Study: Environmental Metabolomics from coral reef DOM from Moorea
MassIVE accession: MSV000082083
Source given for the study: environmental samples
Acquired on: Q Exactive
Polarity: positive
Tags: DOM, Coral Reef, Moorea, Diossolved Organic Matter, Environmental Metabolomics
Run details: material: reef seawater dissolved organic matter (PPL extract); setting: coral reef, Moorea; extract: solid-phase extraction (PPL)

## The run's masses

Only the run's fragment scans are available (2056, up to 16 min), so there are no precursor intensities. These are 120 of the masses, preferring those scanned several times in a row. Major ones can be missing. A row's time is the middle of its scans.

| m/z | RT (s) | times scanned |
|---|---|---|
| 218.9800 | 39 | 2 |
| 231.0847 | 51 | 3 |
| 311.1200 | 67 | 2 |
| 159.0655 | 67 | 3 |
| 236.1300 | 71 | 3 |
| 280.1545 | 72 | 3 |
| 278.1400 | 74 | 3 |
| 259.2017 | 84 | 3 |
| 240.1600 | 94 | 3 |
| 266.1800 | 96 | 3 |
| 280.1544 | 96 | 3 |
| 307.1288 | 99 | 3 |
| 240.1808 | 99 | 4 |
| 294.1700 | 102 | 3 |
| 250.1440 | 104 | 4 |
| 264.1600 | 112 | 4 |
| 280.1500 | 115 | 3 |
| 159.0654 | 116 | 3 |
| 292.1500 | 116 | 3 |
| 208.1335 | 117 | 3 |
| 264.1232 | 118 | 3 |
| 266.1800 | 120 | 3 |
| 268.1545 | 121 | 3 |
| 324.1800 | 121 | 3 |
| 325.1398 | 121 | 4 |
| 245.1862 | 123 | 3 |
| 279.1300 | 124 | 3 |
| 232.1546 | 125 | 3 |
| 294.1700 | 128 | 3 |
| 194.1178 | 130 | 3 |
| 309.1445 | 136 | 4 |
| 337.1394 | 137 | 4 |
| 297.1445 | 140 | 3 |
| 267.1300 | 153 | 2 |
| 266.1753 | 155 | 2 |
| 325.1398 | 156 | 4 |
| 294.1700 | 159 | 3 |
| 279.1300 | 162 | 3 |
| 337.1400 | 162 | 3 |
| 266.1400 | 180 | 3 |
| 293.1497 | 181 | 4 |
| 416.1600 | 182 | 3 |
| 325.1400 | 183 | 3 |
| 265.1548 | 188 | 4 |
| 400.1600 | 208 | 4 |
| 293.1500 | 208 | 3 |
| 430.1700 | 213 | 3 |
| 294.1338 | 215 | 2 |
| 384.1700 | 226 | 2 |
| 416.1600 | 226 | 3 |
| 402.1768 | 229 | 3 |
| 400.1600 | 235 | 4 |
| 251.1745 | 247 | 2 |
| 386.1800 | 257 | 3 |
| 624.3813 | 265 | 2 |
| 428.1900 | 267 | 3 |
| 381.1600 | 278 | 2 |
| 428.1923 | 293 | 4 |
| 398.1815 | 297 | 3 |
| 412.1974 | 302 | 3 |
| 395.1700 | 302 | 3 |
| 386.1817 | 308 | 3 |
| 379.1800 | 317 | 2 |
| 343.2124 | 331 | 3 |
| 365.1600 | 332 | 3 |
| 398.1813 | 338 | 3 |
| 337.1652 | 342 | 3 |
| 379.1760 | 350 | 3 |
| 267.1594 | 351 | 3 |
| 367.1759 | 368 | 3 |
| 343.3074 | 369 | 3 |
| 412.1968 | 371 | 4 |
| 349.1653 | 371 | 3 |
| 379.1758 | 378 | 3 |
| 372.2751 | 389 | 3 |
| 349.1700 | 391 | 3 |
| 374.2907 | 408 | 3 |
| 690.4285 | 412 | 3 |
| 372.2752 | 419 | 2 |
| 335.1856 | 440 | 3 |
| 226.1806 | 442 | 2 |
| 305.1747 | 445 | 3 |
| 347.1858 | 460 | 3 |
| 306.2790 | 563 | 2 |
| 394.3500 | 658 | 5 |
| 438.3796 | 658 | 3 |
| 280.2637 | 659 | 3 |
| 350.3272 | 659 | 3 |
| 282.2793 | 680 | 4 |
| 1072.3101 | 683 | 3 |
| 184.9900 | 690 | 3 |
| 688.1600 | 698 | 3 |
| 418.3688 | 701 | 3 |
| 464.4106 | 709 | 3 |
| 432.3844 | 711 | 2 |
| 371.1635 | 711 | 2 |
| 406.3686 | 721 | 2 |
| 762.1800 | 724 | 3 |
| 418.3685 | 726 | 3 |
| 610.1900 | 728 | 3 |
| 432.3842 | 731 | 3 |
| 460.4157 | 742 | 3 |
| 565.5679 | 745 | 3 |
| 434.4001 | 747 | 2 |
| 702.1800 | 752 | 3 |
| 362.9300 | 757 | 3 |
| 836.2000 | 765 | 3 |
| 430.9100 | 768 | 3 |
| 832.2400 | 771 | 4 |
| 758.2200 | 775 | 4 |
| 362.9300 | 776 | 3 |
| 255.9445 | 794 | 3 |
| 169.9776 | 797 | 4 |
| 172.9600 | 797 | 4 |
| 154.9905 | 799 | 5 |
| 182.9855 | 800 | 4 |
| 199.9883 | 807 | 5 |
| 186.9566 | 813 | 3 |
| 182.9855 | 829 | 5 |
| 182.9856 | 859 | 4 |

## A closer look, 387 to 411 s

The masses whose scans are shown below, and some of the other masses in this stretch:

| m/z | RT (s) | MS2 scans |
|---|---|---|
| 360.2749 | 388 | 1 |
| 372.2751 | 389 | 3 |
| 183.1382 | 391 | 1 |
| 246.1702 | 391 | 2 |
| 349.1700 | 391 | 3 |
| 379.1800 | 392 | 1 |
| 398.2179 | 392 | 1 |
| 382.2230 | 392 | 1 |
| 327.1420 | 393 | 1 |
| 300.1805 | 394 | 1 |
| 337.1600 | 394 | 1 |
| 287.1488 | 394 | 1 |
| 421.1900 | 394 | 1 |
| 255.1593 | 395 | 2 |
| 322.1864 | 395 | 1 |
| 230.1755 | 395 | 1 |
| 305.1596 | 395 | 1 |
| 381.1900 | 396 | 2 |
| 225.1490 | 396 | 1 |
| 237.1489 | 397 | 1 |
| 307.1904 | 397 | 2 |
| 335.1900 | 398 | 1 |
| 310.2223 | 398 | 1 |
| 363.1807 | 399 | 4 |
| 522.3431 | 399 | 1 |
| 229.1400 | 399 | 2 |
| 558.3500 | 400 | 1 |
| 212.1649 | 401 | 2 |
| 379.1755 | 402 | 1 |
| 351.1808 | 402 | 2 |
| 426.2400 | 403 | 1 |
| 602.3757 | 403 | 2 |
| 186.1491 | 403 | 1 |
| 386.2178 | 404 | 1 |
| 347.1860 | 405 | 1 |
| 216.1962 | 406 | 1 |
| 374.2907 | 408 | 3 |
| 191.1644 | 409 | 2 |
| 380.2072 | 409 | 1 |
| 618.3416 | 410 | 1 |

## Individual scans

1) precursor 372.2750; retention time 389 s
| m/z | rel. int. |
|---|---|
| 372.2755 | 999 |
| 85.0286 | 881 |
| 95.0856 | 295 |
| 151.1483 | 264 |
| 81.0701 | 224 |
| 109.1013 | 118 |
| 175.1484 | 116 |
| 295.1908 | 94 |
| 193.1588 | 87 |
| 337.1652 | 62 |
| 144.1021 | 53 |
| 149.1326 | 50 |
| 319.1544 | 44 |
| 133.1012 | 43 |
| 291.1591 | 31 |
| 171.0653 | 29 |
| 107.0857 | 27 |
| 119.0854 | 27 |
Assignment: Lipid: CAR 13:1;O (C20H37NO5, [M+H]+).
Assigned peaks:
- 81.0701 C6H9+
- 85.0286 C4H5O2+
- 95.0856 C7H11+
- 109.1013 C8H13+
- 133.1012 C10H13+
- 144.1021 C7H14NO2+
- 149.1326 C11H17+
- 151.1483 C11H19+
- 175.1484 C13H19+
- 193.1588 C13H21O+
- 295.1908 C17H27O4+
- 372.2755 precursor

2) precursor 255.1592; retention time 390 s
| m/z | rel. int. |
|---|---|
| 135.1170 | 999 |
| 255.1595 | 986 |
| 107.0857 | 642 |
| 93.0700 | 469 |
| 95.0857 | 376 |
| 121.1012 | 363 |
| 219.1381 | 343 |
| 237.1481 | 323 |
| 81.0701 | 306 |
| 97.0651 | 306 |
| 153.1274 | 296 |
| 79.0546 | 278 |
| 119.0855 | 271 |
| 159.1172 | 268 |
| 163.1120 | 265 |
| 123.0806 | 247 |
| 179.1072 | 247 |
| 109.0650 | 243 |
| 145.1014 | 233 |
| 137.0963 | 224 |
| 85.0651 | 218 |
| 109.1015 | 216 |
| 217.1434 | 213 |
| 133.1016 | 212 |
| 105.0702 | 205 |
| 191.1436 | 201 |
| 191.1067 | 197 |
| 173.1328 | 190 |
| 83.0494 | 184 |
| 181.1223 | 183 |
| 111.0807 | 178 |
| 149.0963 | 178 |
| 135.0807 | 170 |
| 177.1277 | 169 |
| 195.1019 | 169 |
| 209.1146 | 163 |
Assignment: Ion C14H23O4+, likely [M+H]+ of C14H22O4; structure open.
Assigned peaks:
- 79.0546 C6H7+
- 81.0701 C6H9+
- 83.0494 C5H7O+
- 85.0651 C5H9O+
- 93.0700 C7H9+
- 95.0857 C7H11+
- 97.0651 C6H9O+
- 105.0702 C8H9+
- 107.0857 C8H11+
- 109.0650 C7H9O+
- 109.1015 C8H13+
- 111.0807 C7H11O+
- 119.0855 C9H11+
- 121.1012 C9H13+
- 123.0806 C8H11O+
- 133.1016 C10H13+
- 135.0807 C9H11O+
- 135.1170 C10H15+
- 137.0963 C9H13O+
- 145.1014 C11H13+
- 149.0963 C10H13O+
- 153.1274 C10H17O+
- 159.1172 C12H15+
- 163.1120 C11H15O+ loss of C3H8O3
- 173.1328 C13H17+
- 177.1277 C12H17O+ loss of C2H6O3
- 179.1072 C11H15O2+ loss of C3H8O2
- 181.1223 C11H17O2+ loss of C3H6O2
- 191.1067 C12H15O2+
- 191.1436 C13H19O+ loss of CH2O2 + H2O
- 195.1019 C11H15O3+ loss of C3H8O
- 217.1434 C11H21O4+ loss of C3H2
- 219.1381 C14H19O2+ loss of 2 H2O
- 237.1481 C14H21O3+ loss of H2O
- 255.1595 precursor

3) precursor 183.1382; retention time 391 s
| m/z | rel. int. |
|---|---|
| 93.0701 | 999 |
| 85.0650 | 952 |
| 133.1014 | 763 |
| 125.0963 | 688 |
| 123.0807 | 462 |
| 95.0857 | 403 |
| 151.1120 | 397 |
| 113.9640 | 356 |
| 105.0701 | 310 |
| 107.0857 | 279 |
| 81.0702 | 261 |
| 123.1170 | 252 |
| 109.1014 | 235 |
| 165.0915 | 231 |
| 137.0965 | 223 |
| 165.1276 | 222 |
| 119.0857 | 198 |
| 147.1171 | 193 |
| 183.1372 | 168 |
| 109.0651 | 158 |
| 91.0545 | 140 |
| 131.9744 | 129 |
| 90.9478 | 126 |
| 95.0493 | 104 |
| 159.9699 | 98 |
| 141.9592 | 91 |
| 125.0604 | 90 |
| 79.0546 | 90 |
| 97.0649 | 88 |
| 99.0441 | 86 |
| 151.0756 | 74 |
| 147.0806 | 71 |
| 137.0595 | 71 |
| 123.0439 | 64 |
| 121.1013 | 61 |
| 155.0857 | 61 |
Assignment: Ion formula C11H19O2+; adduct and structure open.
Assigned peaks:
- 79.0546 C6H7+
- 81.0702 C6H9+
- 85.0650 C5H9O+ loss of C6H10O
- 91.0545 C7H7+
- 93.0701 C7H9+ loss of C4H10O2
- 95.0493 C6H7O+ loss of C5H12O
- 95.0857 C7H11+ loss of C4H8O2
- 97.0649 C6H9O+ loss of C5H10O
- 99.0441 C5H7O2+ loss of C6H12
- 105.0701 C8H9+
- 107.0857 C8H11+ loss of C3H8O2
- 109.0651 C7H9O+ loss of C4H10O
- 109.1014 C8H13+ loss of C3H6O2
- 119.0857 C9H11+
- 121.1013 C9H13+ loss of C2H6O2
- 123.0807 C8H11O+ loss of C3H8O
- 123.1170 C9H15+ loss of C2H4O2
- 125.0604 C7H9O2+ loss of C4H10
- 125.0963 C8H13O+ loss of C3H6O
- 133.1014 C10H13+
- 137.0965 C9H13O+ loss of C2H6O
- 147.1171 C11H15+ loss of 2 H2O
- 151.1120 C10H15O+ loss of CH4O
- 165.1276 C11H17O+ loss of H2O
- 183.1372 precursor

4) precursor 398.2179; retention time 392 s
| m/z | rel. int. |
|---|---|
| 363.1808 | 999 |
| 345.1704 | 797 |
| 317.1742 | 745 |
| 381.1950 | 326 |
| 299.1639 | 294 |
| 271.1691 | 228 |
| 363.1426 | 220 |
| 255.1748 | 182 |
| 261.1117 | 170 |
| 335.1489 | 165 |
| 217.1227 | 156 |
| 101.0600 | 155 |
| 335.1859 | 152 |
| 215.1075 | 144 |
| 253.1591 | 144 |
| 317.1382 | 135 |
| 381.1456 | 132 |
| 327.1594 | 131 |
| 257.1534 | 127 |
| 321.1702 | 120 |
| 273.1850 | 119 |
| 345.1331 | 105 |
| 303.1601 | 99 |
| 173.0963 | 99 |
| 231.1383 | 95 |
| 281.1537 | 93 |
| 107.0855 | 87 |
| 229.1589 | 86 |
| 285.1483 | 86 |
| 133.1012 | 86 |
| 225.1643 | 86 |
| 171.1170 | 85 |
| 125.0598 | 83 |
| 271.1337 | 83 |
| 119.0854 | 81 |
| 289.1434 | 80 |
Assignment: Ion C20H32NO7+, likely [M+NH4]+ of C20H28O7; structure open.
Assigned peaks:
- 101.0600 C5H9O2+
- 107.0855 C8H11+
- 119.0854 C9H11+
- 125.0598 C7H9O2+
- 133.1012 C10H13+
- 171.1170 C13H15+
- 173.0963 C12H13O+
- 215.1075 C14H15O2+
- 217.1227 C14H17O2+
- 225.1643 C17H21+
- 229.1589 C16H21O+
- 231.1383 C15H19O2+
- 253.1591 C18H21O+
- 255.1748 C18H23O+
- 257.1534 C17H21O2+
- 271.1337 C17H19O3+
- 271.1691 C18H23O2+
- 273.1850 C18H25O2+
- 281.1537 C19H21O2+
- 285.1483 C18H21O3+
- 289.1434 C17H21O4+
- 299.1639 C19H23O3+
- 303.1601 C18H23O4+
- 317.1382 C18H21O5+
- 317.1742 C19H25O4+
- 321.1702 C18H25O5+ loss of C2H7NO2
- 327.1594 C20H23O4+
- 335.1489 C18H23O6+
- 335.1859 C19H27O5+ loss of CH5NO2
- 345.1704 C20H25O5+ loss of 2 H2O + NH3
- 363.1808 C20H27O6+ loss of H2O + NH3

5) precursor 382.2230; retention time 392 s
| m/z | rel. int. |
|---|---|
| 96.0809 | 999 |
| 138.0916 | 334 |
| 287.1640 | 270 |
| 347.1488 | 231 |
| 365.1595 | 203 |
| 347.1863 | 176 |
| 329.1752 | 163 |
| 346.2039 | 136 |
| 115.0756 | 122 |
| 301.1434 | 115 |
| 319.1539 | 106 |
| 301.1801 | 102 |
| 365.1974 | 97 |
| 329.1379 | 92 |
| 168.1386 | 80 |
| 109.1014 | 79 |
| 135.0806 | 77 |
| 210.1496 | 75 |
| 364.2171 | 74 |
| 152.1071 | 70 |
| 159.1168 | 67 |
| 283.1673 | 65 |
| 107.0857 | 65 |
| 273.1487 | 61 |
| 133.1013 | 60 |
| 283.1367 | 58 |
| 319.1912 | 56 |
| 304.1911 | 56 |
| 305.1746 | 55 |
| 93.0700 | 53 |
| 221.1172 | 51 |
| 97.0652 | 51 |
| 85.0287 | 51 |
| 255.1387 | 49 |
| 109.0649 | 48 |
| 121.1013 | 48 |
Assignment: Ion formula C20H32NO6+; adduct and structure open.
Assigned peaks:
- 85.0287 C4H5O2+
- 93.0700 C7H9+
- 97.0652 C6H9O+
- 107.0857 C8H11+
- 109.0649 C7H9O+
- 109.1014 C8H13+
- 115.0756 C6H11O2+
- 121.1013 C9H13+
- 133.1013 C10H13+
- 135.0806 C9H11O+
- 152.1071 C9H14NO+
- 159.1168 C12H15+
- 168.1386 C10H18NO+
- 210.1496 C12H20NO2+
- 221.1172 C13H17O3+
- 255.1387 C17H19O2+
- 273.1487 C17H21O3+
- 287.1640 C18H23O3+
- 301.1434 C18H21O4+
- 301.1801 C19H25O3+
- 304.1911 C18H26NO3+ loss of C2H6O3
- 305.1746 C18H25O4+ loss of C2H7NO2
- 319.1539 C18H23O5+
- 319.1912 C19H27O4+ loss of CH5NO2
- 329.1752 C20H25O4+ loss of 2 H2O + NH3
- 347.1863 C20H27O5+ loss of H2O + NH3
- 365.1974 C20H29O6+ loss of NH3

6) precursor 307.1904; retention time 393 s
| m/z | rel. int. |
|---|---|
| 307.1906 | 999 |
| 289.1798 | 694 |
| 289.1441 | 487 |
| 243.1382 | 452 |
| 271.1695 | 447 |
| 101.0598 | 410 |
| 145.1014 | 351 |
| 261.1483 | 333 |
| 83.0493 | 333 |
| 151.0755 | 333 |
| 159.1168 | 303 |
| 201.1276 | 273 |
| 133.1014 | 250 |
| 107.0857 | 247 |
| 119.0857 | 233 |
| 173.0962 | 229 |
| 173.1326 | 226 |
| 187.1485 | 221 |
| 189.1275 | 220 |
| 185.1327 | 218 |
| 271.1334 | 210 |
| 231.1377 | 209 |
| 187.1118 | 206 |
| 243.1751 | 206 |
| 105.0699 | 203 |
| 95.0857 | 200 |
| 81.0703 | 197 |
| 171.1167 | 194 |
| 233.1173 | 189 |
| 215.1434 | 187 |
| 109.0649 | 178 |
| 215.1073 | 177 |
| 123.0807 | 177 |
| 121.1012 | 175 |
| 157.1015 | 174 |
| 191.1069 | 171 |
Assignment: Ion formula C18H27O4+; adduct and structure open.
Assigned peaks:
- 81.0703 C6H9+
- 83.0493 C5H7O+
- 95.0857 C7H11+
- 101.0598 C5H9O2+
- 105.0699 C8H9+
- 107.0857 C8H11+
- 109.0649 C7H9O+
- 119.0857 C9H11+
- 121.1012 C9H13+
- 123.0807 C8H11O+
- 133.1014 C10H13+
- 145.1014 C11H13+
- 151.0755 C9H11O2+
- 157.1015 C12H13+
- 159.1168 C12H15+
- 171.1167 C13H15+
- 173.0962 C12H13O+
- 173.1326 C13H17+
- 185.1327 C14H17+
- 187.1118 C13H15O+
- 187.1485 C14H19+
- 189.1275 C13H17O+
- 191.1069 C12H15O2+
- 201.1276 C14H17O+
- 215.1434 C15H19O+ loss of C3H8O3
- 231.1377 C15H19O2+ loss of C3H8O2
- 233.1173 C14H17O3+ loss of C4H10O
- 243.1382 C16H19O2+
- 243.1751 C17H23O+ loss of CH2O2 + H2O
- 261.1483 C16H21O3+ loss of C2H6O
- 271.1695 C18H23O2+ loss of 2 H2O
- 289.1798 C18H25O3+ loss of H2O
- 307.1906 precursor

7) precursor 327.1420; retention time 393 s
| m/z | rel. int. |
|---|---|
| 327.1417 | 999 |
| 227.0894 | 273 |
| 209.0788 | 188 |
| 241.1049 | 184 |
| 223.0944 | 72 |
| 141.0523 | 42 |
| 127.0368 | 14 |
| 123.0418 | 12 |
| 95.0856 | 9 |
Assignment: Ion C14H24NaO7+, likely [M+Na]+ of C14H24O7; structure open.
Assigned peaks:
- 123.0418 C5H8NaO2+
- 127.0368 C4H8NaO3+
- 141.0523 C5H10NaO3+
- 209.0788 C9H14NaO4+
- 223.0944 C10H16NaO4+
- 227.0894 C9H16NaO5+
- 241.1049 C10H18NaO5+ loss of C4H6O2
- 327.1417 precursor

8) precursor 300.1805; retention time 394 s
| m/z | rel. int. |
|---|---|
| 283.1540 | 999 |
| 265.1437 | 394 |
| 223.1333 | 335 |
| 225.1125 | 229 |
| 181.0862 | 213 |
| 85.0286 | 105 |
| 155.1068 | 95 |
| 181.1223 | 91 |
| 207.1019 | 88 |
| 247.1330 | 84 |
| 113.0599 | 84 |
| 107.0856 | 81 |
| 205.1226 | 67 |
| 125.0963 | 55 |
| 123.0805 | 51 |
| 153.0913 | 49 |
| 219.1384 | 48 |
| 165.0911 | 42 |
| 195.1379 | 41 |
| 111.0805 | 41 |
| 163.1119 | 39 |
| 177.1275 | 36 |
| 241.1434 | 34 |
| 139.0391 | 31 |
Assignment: Ion C15H26NO5+, likely [M+NH4]+ of C15H22O5; structure open.
Assigned peaks:
- 85.0286 C4H5O2+
- 107.0856 C8H11+
- 111.0805 C7H11O+
- 113.0599 C6H9O2+
- 123.0805 C8H11O+
- 125.0963 C8H13O+
- 153.0913 C9H13O2+
- 155.1068 C9H15O2+
- 165.0911 C10H13O2+
- 181.0862 C10H13O3+
- 181.1223 C11H17O2+
- 195.1379 C12H19O2+
- 205.1226 C13H17O2+
- 207.1019 C12H15O3+
- 219.1384 C14H19O2+
- 223.1333 C13H19O3+ loss of C2H7NO2
- 225.1125 C12H17O4+ loss of C3H9NO
- 247.1330 C15H19O3+ loss of 2 H2O + NH3
- 265.1437 C15H21O4+ loss of H2O + NH3
- 283.1540 C15H23O5+ loss of NH3

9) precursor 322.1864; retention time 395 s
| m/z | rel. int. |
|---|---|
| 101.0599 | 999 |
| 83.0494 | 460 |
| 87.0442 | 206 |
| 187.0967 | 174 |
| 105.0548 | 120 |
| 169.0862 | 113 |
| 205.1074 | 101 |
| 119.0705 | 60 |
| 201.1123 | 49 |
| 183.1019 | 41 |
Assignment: Comes out with scan 7, and together they fit one molecule, C14H24O7, as [M+Na]+ there and [M+NH4]+ here. That would make the ion C14H28NO7+.
Assigned peaks:
- 83.0494 C5H7O+
- 87.0442 C4H7O2+
- 101.0599 C5H9O2+
- 105.0548 C4H9O3+
- 119.0705 C5H11O3+
- 169.0862 C9H13O3+
- 187.0967 C9H15O4+
- 201.1123 C10H17O4+
- 205.1074 C9H17O5+

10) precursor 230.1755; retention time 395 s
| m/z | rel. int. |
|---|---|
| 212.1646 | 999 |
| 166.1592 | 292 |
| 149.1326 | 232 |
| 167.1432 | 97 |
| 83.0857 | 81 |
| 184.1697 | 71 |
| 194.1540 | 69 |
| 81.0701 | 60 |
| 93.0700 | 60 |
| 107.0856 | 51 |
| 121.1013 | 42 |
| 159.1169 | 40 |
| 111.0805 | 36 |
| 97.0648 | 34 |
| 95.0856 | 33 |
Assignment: Ion C12H24NO3+, likely [M+H]+ of C12H23NO3; structure open.
Assigned peaks:
- 81.0701 C6H9+
- 83.0857 C6H11+
- 93.0700 C7H9+
- 107.0856 C8H11+
- 121.1013 C9H13+
- 149.1326 C11H17+
- 166.1592 C11H20N+ loss of CH2O2 + H2O
- 167.1432 C11H19O+ loss of CH5NO2
- 184.1697 C11H22NO+ loss of CH2O2
- 194.1540 C12H20NO+ loss of 2 H2O
- 212.1646 C12H22NO2+ loss of H2O
Structure candidates for C12H23NO3 [M+H]+, most likely first:
- 12-amino-12-oxododecanoic acid, NC(=O)CCCCCCCCCCC(=O)O (in silico) 21%
- something else 79%

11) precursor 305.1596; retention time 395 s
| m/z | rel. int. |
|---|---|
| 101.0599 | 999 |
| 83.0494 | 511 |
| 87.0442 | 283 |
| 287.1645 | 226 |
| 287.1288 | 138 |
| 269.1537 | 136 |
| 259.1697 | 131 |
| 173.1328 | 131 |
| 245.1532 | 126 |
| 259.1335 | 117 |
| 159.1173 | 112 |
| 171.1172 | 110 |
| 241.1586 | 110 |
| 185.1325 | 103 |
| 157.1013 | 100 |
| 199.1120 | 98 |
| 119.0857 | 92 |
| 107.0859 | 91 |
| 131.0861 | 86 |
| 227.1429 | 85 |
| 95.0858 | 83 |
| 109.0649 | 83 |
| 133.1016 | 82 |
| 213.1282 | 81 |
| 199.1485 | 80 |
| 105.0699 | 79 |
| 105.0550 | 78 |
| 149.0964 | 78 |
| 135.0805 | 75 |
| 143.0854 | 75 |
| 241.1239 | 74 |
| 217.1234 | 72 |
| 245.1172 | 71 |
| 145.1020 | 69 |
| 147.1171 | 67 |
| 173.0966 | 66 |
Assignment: Appears at about the same time as scan 7, and together they fit one molecule, C14H24O7, as [M+Na]+ there and [M+H]+ here. So this ion is probably C14H25O7+.
Assigned peaks:
- 83.0494 C5H7O+
- 87.0442 C4H7O2+
- 95.0858 C7H11+
- 101.0599 C5H9O2+
- 105.0550 C4H9O3+
- 105.0699 C8H9+
- 107.0859 C8H11+
- 109.0649 C7H9O+
- 119.0857 C9H11+
- 131.0861 C10H11+
- 133.1016 C10H13+
- 135.0805 C9H11O+
- 143.0854 C11H11+
- 145.1020 C11H13+
- 147.1171 C11H15+
- 149.0964 C10H13O+
- 157.1013 C12H13+
- 159.1173 C12H15+
- 171.1172 C13H15+
- 173.0966 C12H13O+
- 173.1328 C13H17+

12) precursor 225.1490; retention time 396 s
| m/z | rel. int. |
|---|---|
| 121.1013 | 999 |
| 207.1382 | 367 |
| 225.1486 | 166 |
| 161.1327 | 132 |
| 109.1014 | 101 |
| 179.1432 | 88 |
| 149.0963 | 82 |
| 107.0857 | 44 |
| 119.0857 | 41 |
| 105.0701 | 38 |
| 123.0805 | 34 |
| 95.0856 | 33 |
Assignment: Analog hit: 2-Methyl-3-methoxy-4-phenylbutyric acid | COC(Cc1ccccc1)C(C)C(=O)O | [M+H]+ | delta +16.0313 | +CH4. Formula C13H20O3, [M+H]+. The formula is firmer than the structure.
Assigned peaks:
- 95.0856 C7H11+
- 105.0701 C8H9+
- 107.0857 C8H11+
- 109.1014 C8H13+
- 119.0857 C9H11+
- 121.1013 C9H13+
- 123.0805 C8H11O+
- 149.0963 C10H13O+ loss of C3H8O2
- 161.1327 C12H17+ loss of CH2O2 + H2O
- 179.1432 C12H19O+ loss of CH2O2
- 207.1382 C13H19O2+ loss of H2O
- 225.1486 precursor

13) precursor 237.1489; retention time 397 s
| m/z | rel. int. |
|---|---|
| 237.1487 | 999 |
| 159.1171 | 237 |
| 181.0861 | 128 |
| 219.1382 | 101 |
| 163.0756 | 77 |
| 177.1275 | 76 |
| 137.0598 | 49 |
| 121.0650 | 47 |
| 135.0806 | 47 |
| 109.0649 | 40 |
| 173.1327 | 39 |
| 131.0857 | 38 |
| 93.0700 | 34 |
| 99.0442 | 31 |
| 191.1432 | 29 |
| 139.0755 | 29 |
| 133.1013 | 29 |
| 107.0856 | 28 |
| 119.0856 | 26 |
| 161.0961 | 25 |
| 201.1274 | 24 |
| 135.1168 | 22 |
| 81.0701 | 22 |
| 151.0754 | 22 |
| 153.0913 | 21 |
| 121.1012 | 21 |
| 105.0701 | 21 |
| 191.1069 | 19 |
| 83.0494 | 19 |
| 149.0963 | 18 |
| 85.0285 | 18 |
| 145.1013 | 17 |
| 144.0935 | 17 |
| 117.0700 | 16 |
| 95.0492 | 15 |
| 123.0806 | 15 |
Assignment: Appears at about the same time as scan 2, and together they fit one molecule, C14H22O4, as [M+H]+ there and [M+H-H2O]+ here. The ion is then C14H21O3+.
Assigned peaks:
- 81.0701 C6H9+
- 83.0494 C5H7O+
- 85.0285 C4H5O2+
- 93.0700 C7H9+
- 95.0492 C6H7O+
- 99.0442 C5H7O2+
- 105.0701 C8H9+
- 107.0856 C8H11+
- 109.0649 C7H9O+
- 117.0700 C9H9+
- 119.0856 C9H11+
- 121.0650 C8H9O+
- 121.1012 C9H13+
- 123.0806 C8H11O+
- 131.0857 C10H11+
- 133.1013 C10H13+
- 135.0806 C9H11O+
- 135.1168 C10H15+
- 137.0598 C8H9O2+
- 139.0755 C8H11O2+ loss of C6H10O
- 145.1013 C11H13+ loss of C3H8O3
- 149.0963 C10H13O+ loss of C4H8O2
- 151.0754 C9H11O2+ loss of C5H10O
- 153.0913 C9H13O2+ loss of C5H8O
- 159.1171 C12H15+ loss of C2H6O3
- 161.0961 C11H13O+ loss of C3H8O2
- 163.0756 C10H11O2+ loss of C4H10O
- 173.1327 C13H17+ loss of CH2O2 + H2O
- 177.1275 C12H17O+ loss of C2H4O2
- 181.0861 C10H13O3+ loss of C4H8
- 191.1069 C12H15O2+ loss of C2H6O
- 191.1432 C13H19O+ loss of CH2O2
- 201.1274 C14H17O+ loss of 2 H2O
- 219.1382 C14H19O2+ loss of H2O
- 237.1487 precursor

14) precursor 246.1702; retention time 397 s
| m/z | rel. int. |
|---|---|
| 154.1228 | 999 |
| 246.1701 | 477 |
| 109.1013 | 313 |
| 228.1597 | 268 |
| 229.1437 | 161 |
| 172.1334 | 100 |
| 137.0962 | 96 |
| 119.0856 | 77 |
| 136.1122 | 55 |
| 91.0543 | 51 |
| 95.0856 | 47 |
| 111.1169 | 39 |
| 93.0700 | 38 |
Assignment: Ion formula C12H24NO4+; adduct and structure open.
Assigned peaks:
- 91.0543 C7H7+
- 95.0856 C7H11+
- 109.1013 C8H13+
- 119.0856 C9H11+
- 136.1122 C9H14N+
- 137.0962 C9H13O+
- 154.1228 C9H16NO+ loss of C3H8O3
- 172.1334 C9H18NO2+ loss of C3H6O2
- 228.1597 C12H22NO3+ loss of H2O
- 229.1437 C12H21O4+ loss of NH3
- 246.1701 precursor

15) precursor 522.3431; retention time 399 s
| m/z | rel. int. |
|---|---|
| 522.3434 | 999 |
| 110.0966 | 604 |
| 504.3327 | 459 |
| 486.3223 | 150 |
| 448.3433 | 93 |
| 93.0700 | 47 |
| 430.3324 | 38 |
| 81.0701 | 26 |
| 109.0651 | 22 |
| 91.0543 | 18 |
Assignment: Ion formula C29H48NO7+; adduct and structure open.
Assigned peaks:
- 81.0701 C6H9+
- 93.0700 C7H9+
- 110.0966 C7H12N+
- 430.3324 C27H44NO3+ loss of C2H4O4
- 448.3433 C27H46NO4+ loss of C2H2O3
- 486.3223 C29H44NO5+ loss of 2 H2O
- 504.3327 C29H46NO6+ loss of H2O
- 522.3434 precursor

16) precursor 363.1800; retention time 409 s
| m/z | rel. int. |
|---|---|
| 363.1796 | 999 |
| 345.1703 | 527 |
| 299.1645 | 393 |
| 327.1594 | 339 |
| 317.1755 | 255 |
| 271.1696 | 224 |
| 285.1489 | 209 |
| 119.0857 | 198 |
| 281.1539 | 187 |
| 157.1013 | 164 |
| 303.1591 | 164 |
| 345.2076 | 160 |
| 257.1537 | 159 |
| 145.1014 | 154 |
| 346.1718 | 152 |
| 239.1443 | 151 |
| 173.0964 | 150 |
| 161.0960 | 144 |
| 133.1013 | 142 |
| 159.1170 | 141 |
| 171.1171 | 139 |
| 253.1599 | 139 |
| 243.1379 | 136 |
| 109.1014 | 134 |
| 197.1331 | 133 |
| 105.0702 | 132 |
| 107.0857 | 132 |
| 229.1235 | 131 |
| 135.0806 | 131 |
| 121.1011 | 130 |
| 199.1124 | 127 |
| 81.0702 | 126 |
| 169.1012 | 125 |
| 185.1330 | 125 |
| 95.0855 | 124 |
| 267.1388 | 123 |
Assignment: Ion C20H27O6+, likely [M+H]+ of C20H26O6; structure open.
Assigned peaks:
- 81.0702 C6H9+
- 95.0855 C7H11+
- 105.0702 C8H9+
- 107.0857 C8H11+
- 109.1014 C8H13+
- 119.0857 C9H11+
- 121.1011 C9H13+
- 133.1013 C10H13+
- 135.0806 C9H11O+
- 145.1014 C11H13+
- 157.1013 C12H13+
- 159.1170 C12H15+
- 161.0960 C11H13O+
- 169.1012 C13H13+
- 171.1171 C13H15+
- 173.0964 C12H13O+
- 185.1330 C14H17+
- 197.1331 C15H17+
- 199.1124 C14H15O+
- 229.1235 C15H17O2+
- 239.1443 C17H19O+
- 243.1379 C16H19O2+
- 253.1599 C18H21O+
- 257.1537 C17H21O2+
- 267.1388 C18H19O2+
- 271.1696 C18H23O2+ loss of C2H4O4
- 281.1539 C19H21O2+
- 285.1489 C18H21O3+ loss of C2H6O3
- 299.1645 C19H23O3+ loss of CH2O2 + H2O
- 303.1591 C18H23O4+ loss of C2H4O2
- 317.1755 C19H25O4+ loss of CH2O2
- 327.1594 C20H23O4+ loss of 2 H2O
- 345.1703 C20H25O5+ loss of H2O
- 363.1796 precursor

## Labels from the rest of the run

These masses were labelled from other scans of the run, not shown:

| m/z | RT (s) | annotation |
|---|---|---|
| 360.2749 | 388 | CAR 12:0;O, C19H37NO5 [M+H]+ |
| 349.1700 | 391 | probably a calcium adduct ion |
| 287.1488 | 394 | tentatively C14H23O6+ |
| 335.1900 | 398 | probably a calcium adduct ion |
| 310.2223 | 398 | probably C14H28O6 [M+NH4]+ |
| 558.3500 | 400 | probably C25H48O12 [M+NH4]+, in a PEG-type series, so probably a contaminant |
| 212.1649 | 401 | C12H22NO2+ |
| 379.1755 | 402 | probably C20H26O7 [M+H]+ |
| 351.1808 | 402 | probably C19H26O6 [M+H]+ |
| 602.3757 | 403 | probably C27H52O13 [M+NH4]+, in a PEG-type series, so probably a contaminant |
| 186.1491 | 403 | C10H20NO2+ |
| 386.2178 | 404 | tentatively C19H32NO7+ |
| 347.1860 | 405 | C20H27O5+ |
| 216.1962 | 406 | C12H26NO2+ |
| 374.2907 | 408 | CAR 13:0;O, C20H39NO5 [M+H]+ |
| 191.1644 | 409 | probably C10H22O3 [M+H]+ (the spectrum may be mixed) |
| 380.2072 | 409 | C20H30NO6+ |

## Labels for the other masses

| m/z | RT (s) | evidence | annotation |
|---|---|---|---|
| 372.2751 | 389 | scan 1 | CAR 13:1;O, C20H37NO5 [M+H]+ |
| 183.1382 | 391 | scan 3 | C11H19O2+ |
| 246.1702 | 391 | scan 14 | C12H24NO4+ |
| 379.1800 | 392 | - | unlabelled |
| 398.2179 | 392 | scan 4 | probably C20H28O7 [M+NH4]+ |
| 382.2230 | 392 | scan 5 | C20H32NO6+ |
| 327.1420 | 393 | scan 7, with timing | probably [M+Na]+ of the molecule that gives 305.1596 (C14H24O7) |
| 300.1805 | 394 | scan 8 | probably C15H22O5 [M+NH4]+ |
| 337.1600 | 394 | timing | probably [M+2Na-H]+ of the molecule that gives 310.2223 (C14H28O6) |
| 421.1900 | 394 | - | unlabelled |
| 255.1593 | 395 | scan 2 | probably C14H22O4 [M+H]+ |
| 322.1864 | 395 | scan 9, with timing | probably [M+NH4]+ of the molecule that gives 305.1596 (C14H24O7) |
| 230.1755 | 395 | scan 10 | probably C12H23NO3 [M+H]+ |
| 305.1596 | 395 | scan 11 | probably C14H24O7 [M+H]+ |
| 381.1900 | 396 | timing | probably [M+H]+ of the molecule that gives 398.2179 (C20H28O7) |
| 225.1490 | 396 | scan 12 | probably C13H20O3 [M+H]+ |
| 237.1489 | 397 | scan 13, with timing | probably [M+H-H2O]+ of the molecule that gives 255.1593 (C14H22O4) |
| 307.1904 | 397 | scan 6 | C18H27O4+ |
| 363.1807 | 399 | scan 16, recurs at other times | probably C20H26O6 [M+H]+ (perhaps background, or a peak's tail) |
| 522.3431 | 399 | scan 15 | C29H48NO7+ |
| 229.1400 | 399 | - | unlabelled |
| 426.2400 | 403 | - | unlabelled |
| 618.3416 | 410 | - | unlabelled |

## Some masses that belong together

- At 392 s, 2 masses probably come from one molecule, C20H28O7: 398.2179 [M+NH4]+ and 381.1900 [M+H]+.
- At 395 s, 2 masses probably come from one molecule, C14H22O4: 255.1593 [M+H]+ and 237.1489 [M+H-H2O]+.
- At 395 s, 3 masses probably come from one molecule, C14H24O7: 305.1596 [M+H]+, 327.1420 [M+Na]+ and 322.1864 [M+NH4]+.
- At 398 s, 2 masses probably come from one molecule, C14H28O6: 310.2223 [M+NH4]+ and 337.1600 [M+2Na-H]+.